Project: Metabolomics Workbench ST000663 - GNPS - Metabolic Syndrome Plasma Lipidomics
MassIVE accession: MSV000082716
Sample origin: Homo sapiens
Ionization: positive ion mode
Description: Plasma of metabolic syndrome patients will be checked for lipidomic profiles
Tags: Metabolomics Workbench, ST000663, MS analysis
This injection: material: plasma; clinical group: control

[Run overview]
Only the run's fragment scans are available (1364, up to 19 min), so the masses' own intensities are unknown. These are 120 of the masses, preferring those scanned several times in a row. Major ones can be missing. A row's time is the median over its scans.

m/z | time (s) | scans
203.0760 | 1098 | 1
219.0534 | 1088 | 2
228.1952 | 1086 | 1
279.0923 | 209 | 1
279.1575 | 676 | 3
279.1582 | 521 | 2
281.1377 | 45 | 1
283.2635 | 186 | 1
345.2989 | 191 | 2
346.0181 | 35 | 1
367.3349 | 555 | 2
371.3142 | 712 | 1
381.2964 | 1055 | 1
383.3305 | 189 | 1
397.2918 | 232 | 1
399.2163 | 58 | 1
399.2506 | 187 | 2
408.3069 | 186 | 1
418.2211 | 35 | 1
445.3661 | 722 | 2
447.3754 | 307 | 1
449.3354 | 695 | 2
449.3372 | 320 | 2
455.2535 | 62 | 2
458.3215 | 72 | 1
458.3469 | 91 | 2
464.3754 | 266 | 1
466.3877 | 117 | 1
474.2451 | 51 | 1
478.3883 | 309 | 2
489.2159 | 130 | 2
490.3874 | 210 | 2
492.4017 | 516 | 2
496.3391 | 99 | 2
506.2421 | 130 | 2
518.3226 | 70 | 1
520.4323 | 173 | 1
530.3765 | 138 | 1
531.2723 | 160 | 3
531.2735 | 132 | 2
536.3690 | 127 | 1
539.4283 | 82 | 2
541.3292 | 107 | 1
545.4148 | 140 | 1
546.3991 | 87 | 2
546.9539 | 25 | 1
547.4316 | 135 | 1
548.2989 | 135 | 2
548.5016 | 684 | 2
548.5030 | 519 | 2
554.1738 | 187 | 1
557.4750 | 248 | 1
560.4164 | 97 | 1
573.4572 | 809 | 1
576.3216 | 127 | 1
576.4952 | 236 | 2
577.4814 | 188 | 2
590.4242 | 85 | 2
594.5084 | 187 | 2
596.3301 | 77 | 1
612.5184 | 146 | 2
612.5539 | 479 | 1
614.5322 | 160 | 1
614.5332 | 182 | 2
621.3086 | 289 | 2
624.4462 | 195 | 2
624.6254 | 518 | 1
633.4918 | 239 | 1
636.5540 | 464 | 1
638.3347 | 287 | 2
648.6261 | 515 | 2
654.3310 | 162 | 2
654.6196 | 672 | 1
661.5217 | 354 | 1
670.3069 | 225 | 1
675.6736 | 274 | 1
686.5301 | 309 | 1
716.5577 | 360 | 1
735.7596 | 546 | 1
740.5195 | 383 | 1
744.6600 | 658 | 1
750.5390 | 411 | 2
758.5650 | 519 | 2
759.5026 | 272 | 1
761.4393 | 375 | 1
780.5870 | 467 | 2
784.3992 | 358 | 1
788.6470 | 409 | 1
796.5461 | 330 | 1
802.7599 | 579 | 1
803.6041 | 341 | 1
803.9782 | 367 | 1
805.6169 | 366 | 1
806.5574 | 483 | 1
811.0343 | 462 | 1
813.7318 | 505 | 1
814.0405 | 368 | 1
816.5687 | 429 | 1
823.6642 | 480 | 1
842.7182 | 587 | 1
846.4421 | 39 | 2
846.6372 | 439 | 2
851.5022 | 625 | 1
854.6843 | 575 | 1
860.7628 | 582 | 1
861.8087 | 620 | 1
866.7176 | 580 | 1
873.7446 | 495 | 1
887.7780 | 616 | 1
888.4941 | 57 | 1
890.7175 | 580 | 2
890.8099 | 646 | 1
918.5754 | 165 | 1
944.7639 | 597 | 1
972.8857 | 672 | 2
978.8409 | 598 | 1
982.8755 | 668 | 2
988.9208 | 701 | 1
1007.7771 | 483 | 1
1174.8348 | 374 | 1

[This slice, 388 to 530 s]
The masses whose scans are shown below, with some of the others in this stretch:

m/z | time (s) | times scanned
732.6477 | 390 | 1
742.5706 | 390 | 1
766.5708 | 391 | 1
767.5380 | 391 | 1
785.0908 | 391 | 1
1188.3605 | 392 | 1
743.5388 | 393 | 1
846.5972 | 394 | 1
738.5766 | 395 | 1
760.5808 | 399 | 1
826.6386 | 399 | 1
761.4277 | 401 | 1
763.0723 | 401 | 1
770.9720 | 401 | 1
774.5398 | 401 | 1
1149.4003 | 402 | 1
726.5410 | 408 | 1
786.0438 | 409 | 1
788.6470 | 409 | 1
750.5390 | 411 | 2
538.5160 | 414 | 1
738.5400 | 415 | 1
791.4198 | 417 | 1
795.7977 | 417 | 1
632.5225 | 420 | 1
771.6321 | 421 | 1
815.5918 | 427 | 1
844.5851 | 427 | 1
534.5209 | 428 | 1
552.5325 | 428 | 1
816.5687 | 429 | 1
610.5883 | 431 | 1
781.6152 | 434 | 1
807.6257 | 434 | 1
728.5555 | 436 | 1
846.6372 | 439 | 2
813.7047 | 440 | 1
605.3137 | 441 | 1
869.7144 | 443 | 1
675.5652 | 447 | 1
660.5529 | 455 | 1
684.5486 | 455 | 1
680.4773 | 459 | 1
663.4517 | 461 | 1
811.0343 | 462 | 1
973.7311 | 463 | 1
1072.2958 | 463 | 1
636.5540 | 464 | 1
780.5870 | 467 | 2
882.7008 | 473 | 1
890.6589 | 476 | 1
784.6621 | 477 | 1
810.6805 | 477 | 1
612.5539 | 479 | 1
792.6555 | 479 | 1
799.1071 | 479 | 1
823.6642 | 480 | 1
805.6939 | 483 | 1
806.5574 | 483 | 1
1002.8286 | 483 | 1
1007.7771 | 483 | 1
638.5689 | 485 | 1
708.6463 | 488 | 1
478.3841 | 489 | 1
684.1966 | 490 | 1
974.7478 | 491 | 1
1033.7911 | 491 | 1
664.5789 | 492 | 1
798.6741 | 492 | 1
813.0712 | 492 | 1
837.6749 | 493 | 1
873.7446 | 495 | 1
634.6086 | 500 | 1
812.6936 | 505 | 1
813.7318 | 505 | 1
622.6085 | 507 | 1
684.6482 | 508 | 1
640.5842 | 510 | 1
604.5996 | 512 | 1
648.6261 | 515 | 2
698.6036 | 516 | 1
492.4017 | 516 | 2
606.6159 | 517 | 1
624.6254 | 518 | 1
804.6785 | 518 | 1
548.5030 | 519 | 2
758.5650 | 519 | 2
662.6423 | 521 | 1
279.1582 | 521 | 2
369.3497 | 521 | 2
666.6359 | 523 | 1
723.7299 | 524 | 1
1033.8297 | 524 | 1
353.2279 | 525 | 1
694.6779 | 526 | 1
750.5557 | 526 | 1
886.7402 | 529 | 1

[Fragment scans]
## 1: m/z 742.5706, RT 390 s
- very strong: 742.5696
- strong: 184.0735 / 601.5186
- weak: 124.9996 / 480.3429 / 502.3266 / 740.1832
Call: ether phosphatidylcholine; PC O-34:3; C42H80NO7P; [M+H]+.
Assigned peaks: m/z 742.5696 precursor; m/z 601.5186 C39H69O4+; m/z 184.0735 C5H15NO4P+

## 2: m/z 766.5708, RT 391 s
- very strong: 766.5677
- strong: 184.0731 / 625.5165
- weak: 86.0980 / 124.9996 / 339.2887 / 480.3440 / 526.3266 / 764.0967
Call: [M+H]+ of PC O-36:5, C44H80NO7P (rule-based lipid annotation).
Assigned peaks: m/z 766.5677 precursor; m/z 526.3266 C28H49NO6P+; m/z 480.3440 C24H51NO6P+; m/z 339.2887 C21H39O3+; m/z 184.0731 C5H15NO4P+; m/z 124.9996 C2H6O4P+

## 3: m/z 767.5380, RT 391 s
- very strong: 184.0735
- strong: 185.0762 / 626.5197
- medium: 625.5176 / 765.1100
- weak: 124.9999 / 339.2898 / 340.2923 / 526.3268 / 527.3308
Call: Ion formula C43H77NO8P+; adduct and structure open. Class: Glycerophospholipids. What was isolated is the M+1 isotope of that ion.

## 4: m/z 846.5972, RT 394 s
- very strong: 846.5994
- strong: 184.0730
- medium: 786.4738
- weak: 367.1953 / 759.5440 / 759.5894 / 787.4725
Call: Tentative composition C49H85NO8P+. This scan alone may not settle the call.
Assigned peaks: m/z 846.5994 precursor; m/z 184.0730 C5H15NO4P+

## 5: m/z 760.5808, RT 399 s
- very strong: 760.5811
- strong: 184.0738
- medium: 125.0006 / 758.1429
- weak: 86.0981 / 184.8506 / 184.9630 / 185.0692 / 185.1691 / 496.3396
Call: phosphatidylcholine; PC 34:1; C42H82NO8P; [M+H]+.
Assigned peaks: m/z 760.5811 precursor; m/z 496.3396 C24H51NO7P+; m/z 184.0738 C5H15NO4P+; m/z 125.0006 C2H6O4P+

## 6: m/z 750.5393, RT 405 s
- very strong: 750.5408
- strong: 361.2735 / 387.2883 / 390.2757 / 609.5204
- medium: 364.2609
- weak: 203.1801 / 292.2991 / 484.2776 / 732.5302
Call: C43H77NO7P+; most likely C43H76NO7P as [M+H]+. No structure assigned.
Assigned peaks: m/z 750.5408 precursor; m/z 732.5302 C43H75NO6P+ loss of H2O; m/z 390.2757 C20H41NO4P+; m/z 387.2883 C25H39O3+; m/z 364.2609 C18H39NO4P+; m/z 361.2735 C23H37O3+; m/z 292.2991 C20H38N+; m/z 203.1801 C15H23+

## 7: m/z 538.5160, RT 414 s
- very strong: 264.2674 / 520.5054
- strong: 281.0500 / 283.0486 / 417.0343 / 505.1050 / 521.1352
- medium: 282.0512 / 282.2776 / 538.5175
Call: [M+H]+ of Cer 18:1;O2/16:0, C34H67NO3 (rule-based lipid annotation).
Assigned peaks: m/z 538.5175 precursor; m/z 282.2776 C18H36NO+; m/z 264.2674 C18H34N+

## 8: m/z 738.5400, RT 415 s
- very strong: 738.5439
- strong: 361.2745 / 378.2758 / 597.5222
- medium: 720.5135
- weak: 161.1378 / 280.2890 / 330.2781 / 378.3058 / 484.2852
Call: C42H77NO7P+; most likely C42H76NO7P as [M+H]+. No structure assigned.
Assigned peaks: m/z 738.5439 precursor; m/z 597.5222 C40H69O3+; m/z 484.2852 C25H43NO6P+; m/z 378.2758 C19H41NO4P+; m/z 361.2745 C23H37O3+

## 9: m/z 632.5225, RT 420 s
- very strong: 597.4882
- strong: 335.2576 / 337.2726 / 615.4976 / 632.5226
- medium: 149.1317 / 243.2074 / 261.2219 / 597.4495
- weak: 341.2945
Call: The fragments point to diacylglycerol: DG 18:2_18:3, C39H66O5, [M+NH4]+. Chain lengths come from the fragments; sn-positions and double-bond positions are open.
Assigned peaks: m/z 632.5226 precursor; m/z 615.4976 C39H67O5+ loss of NH3; m/z 597.4882 C39H65O4+ loss of H2O + NH3; m/z 337.2726 C21H37O3+; m/z 335.2576 C21H35O3+; m/z 261.2219 C18H29O+; m/z 149.1317 C11H17+

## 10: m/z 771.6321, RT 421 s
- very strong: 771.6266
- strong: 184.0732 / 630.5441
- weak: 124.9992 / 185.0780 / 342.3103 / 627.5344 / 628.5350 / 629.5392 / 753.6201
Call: SM 39:2;O2, C44H87N2O6P, [M+H]+; sphingomyelin by its class-specific fragments.
Assigned peaks: m/z 184.0732 C5H15NO4P+

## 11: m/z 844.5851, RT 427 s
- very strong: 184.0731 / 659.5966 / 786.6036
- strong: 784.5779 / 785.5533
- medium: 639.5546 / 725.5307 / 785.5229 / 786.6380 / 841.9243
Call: Tentative composition C49H83NO8P+.
Assigned peaks: m/z 785.5533 C47H78O7P+ loss of C2H5NO; m/z 659.5966 C43H79O4+; m/z 184.0731 C5H15NO4P+

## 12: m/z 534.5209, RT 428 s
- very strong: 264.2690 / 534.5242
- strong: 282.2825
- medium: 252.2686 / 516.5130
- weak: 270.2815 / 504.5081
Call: Ion formula C35H68NO2+; adduct and structure open. Class: Sphingolipids.
Assigned peaks: m/z 534.5242 precursor; m/z 516.5130 C35H66NO+ loss of H2O; m/z 264.2690 C18H34N+; m/z 252.2686 C17H34N+

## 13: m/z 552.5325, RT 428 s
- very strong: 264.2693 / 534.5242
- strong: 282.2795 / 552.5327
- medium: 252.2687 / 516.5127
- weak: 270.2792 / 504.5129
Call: Cer 18:1;O2/17:0, C35H69NO3, [M+H]+; ceramide by its class-specific fragments.
Assigned peaks: m/z 552.5327 precursor; m/z 534.5242 C35H68NO2+ loss of H2O; m/z 516.5127 C35H66NO+ loss of 2 H2O; m/z 282.2795 C18H36NO+; m/z 264.2693 C18H34N+; m/z 252.2687 C17H34N+

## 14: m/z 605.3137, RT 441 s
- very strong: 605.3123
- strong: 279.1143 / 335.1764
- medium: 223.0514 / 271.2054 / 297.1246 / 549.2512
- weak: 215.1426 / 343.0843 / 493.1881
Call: Level 3: C33H50O6P2 | [M+H]+ | Bis (2,4-di-tert-butylphenyl) pentaerythritol diphosphite or isomer | CC(C)(C)c1ccc(OP2OCC3(CO2)COP(Oc2ccc(C(C)(C)C)cc2C(C)(C)C)OC3)c(C(C)(C)C)c1.
Assigned peaks: m/z 605.3123 precursor; m/z 271.2054 C19H27O+; m/z 215.1426 C15H19O+

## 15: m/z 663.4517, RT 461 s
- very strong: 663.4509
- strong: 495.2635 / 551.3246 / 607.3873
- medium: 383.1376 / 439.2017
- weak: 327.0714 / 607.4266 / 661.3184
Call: C42H63O4P, seen as [M+H]+. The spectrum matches Tris(2,4-di-tert-butylphenyl)phosphate, CC(C)(C)c1ccc(OP(=O)(Oc2ccc(C(C)(C)C)cc2C(C)(C)C)Oc2ccc(C(C)(C)C)cc2C(C)(C)C)c(C(C)(C)C)c1 (MSI level 2).
Assigned peaks: m/z 663.4509 precursor; m/z 607.3873 C38H56O4P+ loss of C4H8; m/z 495.2635 C30H40O4P+; m/z 439.2017 C26H32O4P+

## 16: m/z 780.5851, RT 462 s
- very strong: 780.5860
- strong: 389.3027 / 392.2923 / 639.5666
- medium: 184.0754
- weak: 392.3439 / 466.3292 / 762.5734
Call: Ion formula C45H83NO7P+; adduct and structure open.
Assigned peaks: m/z 780.5860 precursor; m/z 466.3292 C23H49NO6P+; m/z 389.3027 C25H41O3+; m/z 184.0754 C12H10NO+

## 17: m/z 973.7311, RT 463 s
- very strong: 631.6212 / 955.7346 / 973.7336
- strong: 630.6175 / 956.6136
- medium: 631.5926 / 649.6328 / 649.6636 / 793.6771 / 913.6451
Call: Tentatively the lipid Hex2Cer 42:2;O2 (C54H101NO13, [M+H]+). What was isolated is the M+1 isotope of that ion.

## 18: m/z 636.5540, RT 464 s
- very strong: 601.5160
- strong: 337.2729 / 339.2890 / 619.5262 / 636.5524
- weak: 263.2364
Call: diacylglycerol; DG 18:1_18:2; C39H70O5; [M+NH4]+. Double-bond positions are not determined.
Assigned peaks: m/z 636.5524 precursor; m/z 619.5262 C39H71O5+ loss of NH3; m/z 601.5160 C39H69O4+ loss of H2O + NH3; m/z 339.2890 C21H39O3+; m/z 337.2729 C21H37O3+

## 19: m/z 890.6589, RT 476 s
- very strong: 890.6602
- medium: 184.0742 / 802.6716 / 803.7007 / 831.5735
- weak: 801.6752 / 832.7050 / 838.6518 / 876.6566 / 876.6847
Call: phosphatidylcholine; PC 44:6; C52H92NO8P; [M+H]+.
Assigned peaks: m/z 890.6602 precursor; m/z 801.6752 C50H92NO4P+•; m/z 184.0742 C5H15NO4P+

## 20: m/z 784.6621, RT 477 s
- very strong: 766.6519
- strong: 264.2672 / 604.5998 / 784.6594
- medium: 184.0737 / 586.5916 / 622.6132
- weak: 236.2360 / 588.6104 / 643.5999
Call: C46H90NO8+; most likely C46H89NO8 as [M+H]+. No structure assigned. Class: Sphingolipids.
Assigned peaks: m/z 784.6594 precursor; m/z 766.6519 C46H88NO7+ loss of H2O; m/z 622.6132 C40H80NO3+; m/z 604.5998 C40H78NO2+; m/z 586.5916 C40H76NO+; m/z 264.2672 C18H34N+

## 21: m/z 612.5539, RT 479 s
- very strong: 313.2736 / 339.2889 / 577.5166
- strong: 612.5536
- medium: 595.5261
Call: The fragments point to diacylglycerol: DG 16:0_18:1, C37H70O5, [M+NH4]+.
Assigned peaks: m/z 612.5536 precursor; m/z 595.5261 C37H71O5+ loss of NH3; m/z 577.5166 C37H69O4+ loss of H2O + NH3; m/z 339.2889 C21H39O3+; m/z 313.2736 C19H37O3+

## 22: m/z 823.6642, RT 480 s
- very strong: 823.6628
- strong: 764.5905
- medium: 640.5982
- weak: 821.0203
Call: Lipid SM 41:1;O2 (C46H93N2O6P, [M+Na]+); chains and positions are not fixed.
Assigned peaks: m/z 823.6628 precursor; m/z 764.5905 C43H84NNaO6P+ loss of C3H9N

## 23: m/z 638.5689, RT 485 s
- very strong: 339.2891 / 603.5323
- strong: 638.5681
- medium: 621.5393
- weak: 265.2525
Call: Lipid: DG 18:1_18:1 (C39H72O5, [M+NH4]+).
Assigned peaks: m/z 638.5681 precursor; m/z 603.5323 C39H71O4+ loss of H2O + NH3; m/z 339.2891 C21H39O3+

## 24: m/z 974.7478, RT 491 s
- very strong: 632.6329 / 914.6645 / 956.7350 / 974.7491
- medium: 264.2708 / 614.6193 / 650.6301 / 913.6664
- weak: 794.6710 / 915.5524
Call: C54H104NO13+; most likely C54H103NO13 as [M+H]+. No structure assigned.
Assigned peaks: m/z 974.7491 precursor; m/z 956.7350 C54H102NO12+ loss of H2O; m/z 914.6645 C51H94O13+•; m/z 632.6329 C42H82NO2+; m/z 264.2708 C18H34N+

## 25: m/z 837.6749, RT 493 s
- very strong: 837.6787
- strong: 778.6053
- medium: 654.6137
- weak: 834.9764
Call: Lipid SM 42:1;O2 (C47H95N2O6P, [M+Na]+); chains and positions are not fixed.
Assigned peaks: m/z 837.6787 precursor; m/z 778.6053 C44H86NNaO6P+ loss of C3H9N

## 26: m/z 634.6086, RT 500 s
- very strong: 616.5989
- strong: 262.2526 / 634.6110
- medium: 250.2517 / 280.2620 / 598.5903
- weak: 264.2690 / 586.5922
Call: C41H80NO3+; most likely C41H79NO3 as [M+H]+. No structure assigned.
Assigned peaks: m/z 634.6110 precursor; m/z 616.5989 C41H78NO2+ loss of H2O; m/z 598.5903 C41H76NO+ loss of 2 H2O; m/z 280.2620 C18H34NO+; m/z 262.2526 C18H32N+; m/z 250.2517 C17H32N+

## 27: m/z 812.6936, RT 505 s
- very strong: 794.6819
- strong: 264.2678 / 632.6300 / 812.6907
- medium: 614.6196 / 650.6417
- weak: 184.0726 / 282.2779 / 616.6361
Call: C48H94NO8+; most likely C48H93NO8 as [M+H]+. No structure assigned.
Assigned peaks: m/z 812.6907 precursor; m/z 794.6819 C48H92NO7+ loss of H2O; m/z 650.6417 C42H84NO3+; m/z 632.6300 C42H82NO2+; m/z 614.6196 C42H80NO+; m/z 264.2678 C18H34N+

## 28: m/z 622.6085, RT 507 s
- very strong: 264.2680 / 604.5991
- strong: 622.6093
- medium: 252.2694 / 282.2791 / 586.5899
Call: [M+H]+ of Cer 18:1;O2/22:0, C40H79NO3 (rule-based lipid annotation).
Assigned peaks: m/z 622.6093 precursor; m/z 604.5991 C40H78NO2+ loss of H2O; m/z 586.5899 C40H76NO+ loss of 2 H2O; m/z 282.2791 C18H36NO+; m/z 264.2680 C18H34N+; m/z 252.2694 C17H34N+

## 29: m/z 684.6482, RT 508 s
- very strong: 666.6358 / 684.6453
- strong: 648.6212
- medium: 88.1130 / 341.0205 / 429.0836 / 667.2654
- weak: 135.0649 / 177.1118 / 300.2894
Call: C42H86NO5+; most likely C42H85NO5 as [M+H]+. No structure assigned. This scan alone may not settle the call.
Assigned peaks: m/z 684.6453 precursor; m/z 666.6358 C42H84NO4+ loss of H2O; m/z 300.2894 C18H38NO2+; m/z 135.0649 C5H11O4+; m/z 88.1130 C5H14N+

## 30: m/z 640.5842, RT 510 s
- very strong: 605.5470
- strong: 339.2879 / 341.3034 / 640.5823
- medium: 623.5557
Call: diacylglycerol; DG 18:0_18:1; C39H74O5; [M+NH4]+. Chain lengths come from the fragments; sn-positions and double-bond positions are open.
Assigned peaks: m/z 640.5823 precursor; m/z 605.5470 C39H73O4+ loss of H2O + NH3; m/z 341.3034 C21H41O3+; m/z 339.2879 C21H39O3+

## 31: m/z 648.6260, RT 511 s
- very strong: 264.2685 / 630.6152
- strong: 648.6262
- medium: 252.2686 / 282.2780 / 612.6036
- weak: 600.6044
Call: Fragments are those of a ceramide. Mass fits Cer 18:1;O2/24:1, C42H81NO3, as [M+H]+.
Assigned peaks: m/z 648.6262 precursor; m/z 630.6152 C42H80NO2+ loss of H2O; m/z 282.2780 C18H36NO+; m/z 264.2685 C18H34N+; m/z 252.2686 C17H34N+

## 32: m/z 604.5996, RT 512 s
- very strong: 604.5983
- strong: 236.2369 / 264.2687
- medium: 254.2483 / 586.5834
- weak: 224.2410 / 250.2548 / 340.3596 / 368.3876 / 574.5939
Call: Ion formula C40H78NO2+; adduct and structure open.
Assigned peaks: m/z 604.5983 precursor; m/z 574.5939 C39H76NO+ loss of CH2O; m/z 368.3876 C24H50NO+; m/z 340.3596 C22H46NO+; m/z 264.2687 C18H34N+; m/z 254.2483 C16H32NO+; m/z 250.2548 C17H32N+; m/z 236.2369 C16H30N+

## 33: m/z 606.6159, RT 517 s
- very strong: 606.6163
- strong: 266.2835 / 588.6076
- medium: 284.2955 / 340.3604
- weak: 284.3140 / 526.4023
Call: Ion formula C40H80NO2+; adduct and structure open. Class: Sphingolipids.
Assigned peaks: m/z 606.6163 precursor; m/z 588.6076 C40H78NO+ loss of H2O; m/z 340.3604 C22H46NO+; m/z 284.2955 C18H38NO+; m/z 266.2835 C18H36N+

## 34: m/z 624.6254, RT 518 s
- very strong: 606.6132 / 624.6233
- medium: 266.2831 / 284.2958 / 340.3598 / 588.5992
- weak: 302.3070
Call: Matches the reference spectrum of Cer 40:0;O2: C40H81NO3, ion [M+H]+.
Assigned peaks: m/z 624.6233 precursor; m/z 340.3598 C22H46NO+; m/z 302.3070 C18H40NO2+; m/z 284.2958 C18H38NO+; m/z 266.2831 C18H36N+

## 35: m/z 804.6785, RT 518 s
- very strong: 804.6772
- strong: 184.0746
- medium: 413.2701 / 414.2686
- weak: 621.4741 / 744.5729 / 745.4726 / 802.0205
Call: Level 3: PC O-38:0 | C46H94NO7P | [M+H]+.

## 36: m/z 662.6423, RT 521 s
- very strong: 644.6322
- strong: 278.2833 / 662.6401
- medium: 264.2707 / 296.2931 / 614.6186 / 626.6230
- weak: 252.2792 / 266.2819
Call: Ion formula C43H84NO3+; adduct and structure open.
Assigned peaks: m/z 662.6401 precursor; m/z 644.6322 C43H82NO2+ loss of H2O; m/z 626.6230 C43H80NO+ loss of 2 H2O; m/z 296.2931 C19H38NO+; m/z 278.2833 C19H36N+; m/z 264.2707 C18H34N+

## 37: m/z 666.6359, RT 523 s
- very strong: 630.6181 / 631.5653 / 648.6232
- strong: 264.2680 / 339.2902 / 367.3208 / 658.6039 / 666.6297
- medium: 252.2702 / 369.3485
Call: Tentative composition C42H84NO4+. This scan alone may not settle the call.

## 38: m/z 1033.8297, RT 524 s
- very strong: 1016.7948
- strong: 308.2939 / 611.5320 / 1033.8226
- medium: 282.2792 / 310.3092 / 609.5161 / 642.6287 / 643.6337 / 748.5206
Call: Tentative composition C61H114N2O8P+.
Chance of each structure for C61H110NO8P [M+NH4]+: CCC=CCC=CCC=CCC=CCC=CCCCCCCCCCCCCCCCCCCCCCC(=O)OCC(O)COP(=O)(O)OCCNC(=O)CCCCCCCCCC=CCCCCCC 0.14; CCCCC=CCCCCCCCCCCCCOCC(COP(=O)(O)OCCNC(=O)CCCCCCCCCC=CCCCCCC)OC(=O)CCCC=CCC=CCC=CCC=CCCCCC 0.12; none of these 0.74
Assigned peaks: m/z 1033.8226 precursor; m/z 310.3092 C20H40NO+; m/z 308.2939 C20H38NO+; m/z 282.2792 C18H36NO+

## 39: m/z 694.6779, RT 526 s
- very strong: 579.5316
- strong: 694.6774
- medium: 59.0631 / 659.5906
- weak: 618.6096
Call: Reads as inorganic or metal-containing ion.

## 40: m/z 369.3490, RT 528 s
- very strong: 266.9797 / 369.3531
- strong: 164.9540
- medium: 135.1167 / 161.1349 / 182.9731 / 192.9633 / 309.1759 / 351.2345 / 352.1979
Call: Ion formula C27H45+; adduct and structure open. This scan alone may not settle the call.

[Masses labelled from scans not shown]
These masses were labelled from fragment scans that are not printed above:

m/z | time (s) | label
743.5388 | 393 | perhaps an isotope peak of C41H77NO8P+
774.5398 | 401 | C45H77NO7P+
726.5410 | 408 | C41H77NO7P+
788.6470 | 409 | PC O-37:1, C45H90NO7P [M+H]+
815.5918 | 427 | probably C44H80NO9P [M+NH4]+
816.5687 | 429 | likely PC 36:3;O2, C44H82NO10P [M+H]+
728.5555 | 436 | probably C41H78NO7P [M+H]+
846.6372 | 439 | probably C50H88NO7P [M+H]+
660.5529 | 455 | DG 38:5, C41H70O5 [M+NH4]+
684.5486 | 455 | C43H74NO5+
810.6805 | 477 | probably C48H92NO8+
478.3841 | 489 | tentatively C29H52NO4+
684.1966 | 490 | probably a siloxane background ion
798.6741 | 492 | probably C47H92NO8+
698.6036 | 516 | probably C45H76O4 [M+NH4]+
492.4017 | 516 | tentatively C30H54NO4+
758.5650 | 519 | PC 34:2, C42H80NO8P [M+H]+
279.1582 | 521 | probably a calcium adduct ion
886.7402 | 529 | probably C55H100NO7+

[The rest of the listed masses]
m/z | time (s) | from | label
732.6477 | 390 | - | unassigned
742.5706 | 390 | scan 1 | PC O-34:3, C42H80NO7P [M+H]+
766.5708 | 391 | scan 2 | PC O-36:5, C44H80NO7P [M+H]+
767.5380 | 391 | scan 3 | perhaps an isotope peak of C43H77NO8P+
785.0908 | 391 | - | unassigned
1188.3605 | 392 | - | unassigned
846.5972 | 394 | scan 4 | tentatively C49H85NO8P+
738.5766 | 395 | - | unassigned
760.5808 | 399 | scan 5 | PC 34:1, C42H82NO8P [M+H]+
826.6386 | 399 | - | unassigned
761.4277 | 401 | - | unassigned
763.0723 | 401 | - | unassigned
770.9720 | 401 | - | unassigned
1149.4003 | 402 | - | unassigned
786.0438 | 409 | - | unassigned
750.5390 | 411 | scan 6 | probably C43H76NO7P [M+H]+
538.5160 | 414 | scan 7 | Cer 18:1;O2/16:0, C34H67NO3 [M+H]+
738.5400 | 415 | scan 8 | probably C42H76NO7P [M+H]+
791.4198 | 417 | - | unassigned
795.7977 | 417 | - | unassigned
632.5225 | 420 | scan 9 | DG 18:2_18:3, C39H66O5 [M+NH4]+
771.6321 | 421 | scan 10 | SM 39:2;O2, C44H87N2O6P [M+H]+
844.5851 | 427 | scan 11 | tentatively C49H83NO8P+
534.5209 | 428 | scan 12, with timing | probably [M+H-H2O]+ of the molecule that gives 552.5325 (Cer 18:1;O2/17:0)
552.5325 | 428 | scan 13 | Cer 18:1;O2/17:0, C35H69NO3 [M+H]+
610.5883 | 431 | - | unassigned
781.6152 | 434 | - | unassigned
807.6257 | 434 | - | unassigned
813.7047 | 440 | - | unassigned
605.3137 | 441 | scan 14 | tentatively Bis (2,4-di-tert-butylphenyl) pentaerythritol diphosphite or an isomer, C33H50O6P2 [M+H]+, usually a lab contaminant
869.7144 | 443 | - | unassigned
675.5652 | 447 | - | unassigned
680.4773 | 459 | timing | probably [M+NH4]+ of the molecule that gives 663.4517 (putatively Tris(2,4-di-tert-butylphenyl)phosphate), usually a lab contaminant
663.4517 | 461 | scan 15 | putatively Tris(2,4-di-tert-butylphenyl)phosphate, C42H63O4P [M+H]+, usually a lab contaminant
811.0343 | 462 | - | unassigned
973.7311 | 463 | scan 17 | perhaps an isotope peak of C54H102NO13+
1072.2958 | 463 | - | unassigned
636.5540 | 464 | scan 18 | DG 18:1_18:2, C39H70O5 [M+NH4]+
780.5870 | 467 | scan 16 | C45H83NO7P+
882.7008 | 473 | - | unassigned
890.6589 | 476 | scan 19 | PC 44:6, C52H92NO8P [M+H]+
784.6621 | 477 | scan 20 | probably C46H89NO8 [M+H]+
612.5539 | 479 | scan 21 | DG 16:0_18:1, C37H70O5 [M+NH4]+
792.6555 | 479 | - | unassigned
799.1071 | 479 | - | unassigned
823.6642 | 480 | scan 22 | SM 41:1;O2, C46H93N2O6P [M+Na]+
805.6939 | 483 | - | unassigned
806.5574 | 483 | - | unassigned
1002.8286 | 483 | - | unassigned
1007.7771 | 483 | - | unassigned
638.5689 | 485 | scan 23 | DG 18:1_18:1, C39H72O5 [M+NH4]+
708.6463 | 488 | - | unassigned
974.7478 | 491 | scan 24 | probably C54H103NO13 [M+H]+
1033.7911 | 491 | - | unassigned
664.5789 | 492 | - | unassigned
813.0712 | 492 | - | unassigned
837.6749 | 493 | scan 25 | SM 42:1;O2, C47H95N2O6P [M+Na]+
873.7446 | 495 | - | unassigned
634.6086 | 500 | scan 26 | probably C41H79NO3 [M+H]+
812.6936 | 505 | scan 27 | probably C48H93NO8 [M+H]+
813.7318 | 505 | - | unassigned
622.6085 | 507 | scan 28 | Cer 18:1;O2/22:0, C40H79NO3 [M+H]+
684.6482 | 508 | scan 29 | probably C42H85NO5 [M+H]+
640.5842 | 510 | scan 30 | DG 18:0_18:1, C39H74O5 [M+NH4]+
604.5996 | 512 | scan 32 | C40H78NO2+
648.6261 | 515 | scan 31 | Cer 18:1;O2/24:1, C42H81NO3 [M+H]+
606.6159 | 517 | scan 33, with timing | probably [M+H-H2O]+ of the molecule that gives 624.6254 (putatively Cer 40:0;O2)
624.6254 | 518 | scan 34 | putatively Cer 40:0;O2, C40H81NO3 [M+H]+
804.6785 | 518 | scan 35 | PC O-38:0, C46H94NO7P [M+H]+
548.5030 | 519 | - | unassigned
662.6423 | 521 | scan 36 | C43H84NO3+
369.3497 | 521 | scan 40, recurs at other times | probably C27H45+ (perhaps background, or a peak's tail)
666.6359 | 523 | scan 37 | tentatively C42H84NO4+
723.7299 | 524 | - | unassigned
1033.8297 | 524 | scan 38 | tentatively C61H114N2O8P+
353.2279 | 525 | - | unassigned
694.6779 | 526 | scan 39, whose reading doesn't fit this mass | unassigned
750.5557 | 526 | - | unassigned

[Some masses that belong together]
- At 428 s, 2 masses probably come from one molecule, Cer 18:1;O2/17:0 (C35H69NO3): 552.5325 [M+H]+ and 534.5209 [M+H-H2O]+.
- At 461 s, 2 masses probably come from one molecule, putatively Tris(2,4-di-tert-butylphenyl)phosphate (C42H63O4P), usually a lab contaminant: 663.4517 [M+H]+ and 680.4773 [M+NH4]+.
- At 518 s, 2 masses probably come from one molecule, putatively Cer 40:0;O2 (C40H81NO3): 624.6254 [M+H]+ and 606.6159 [M+H-H2O]+.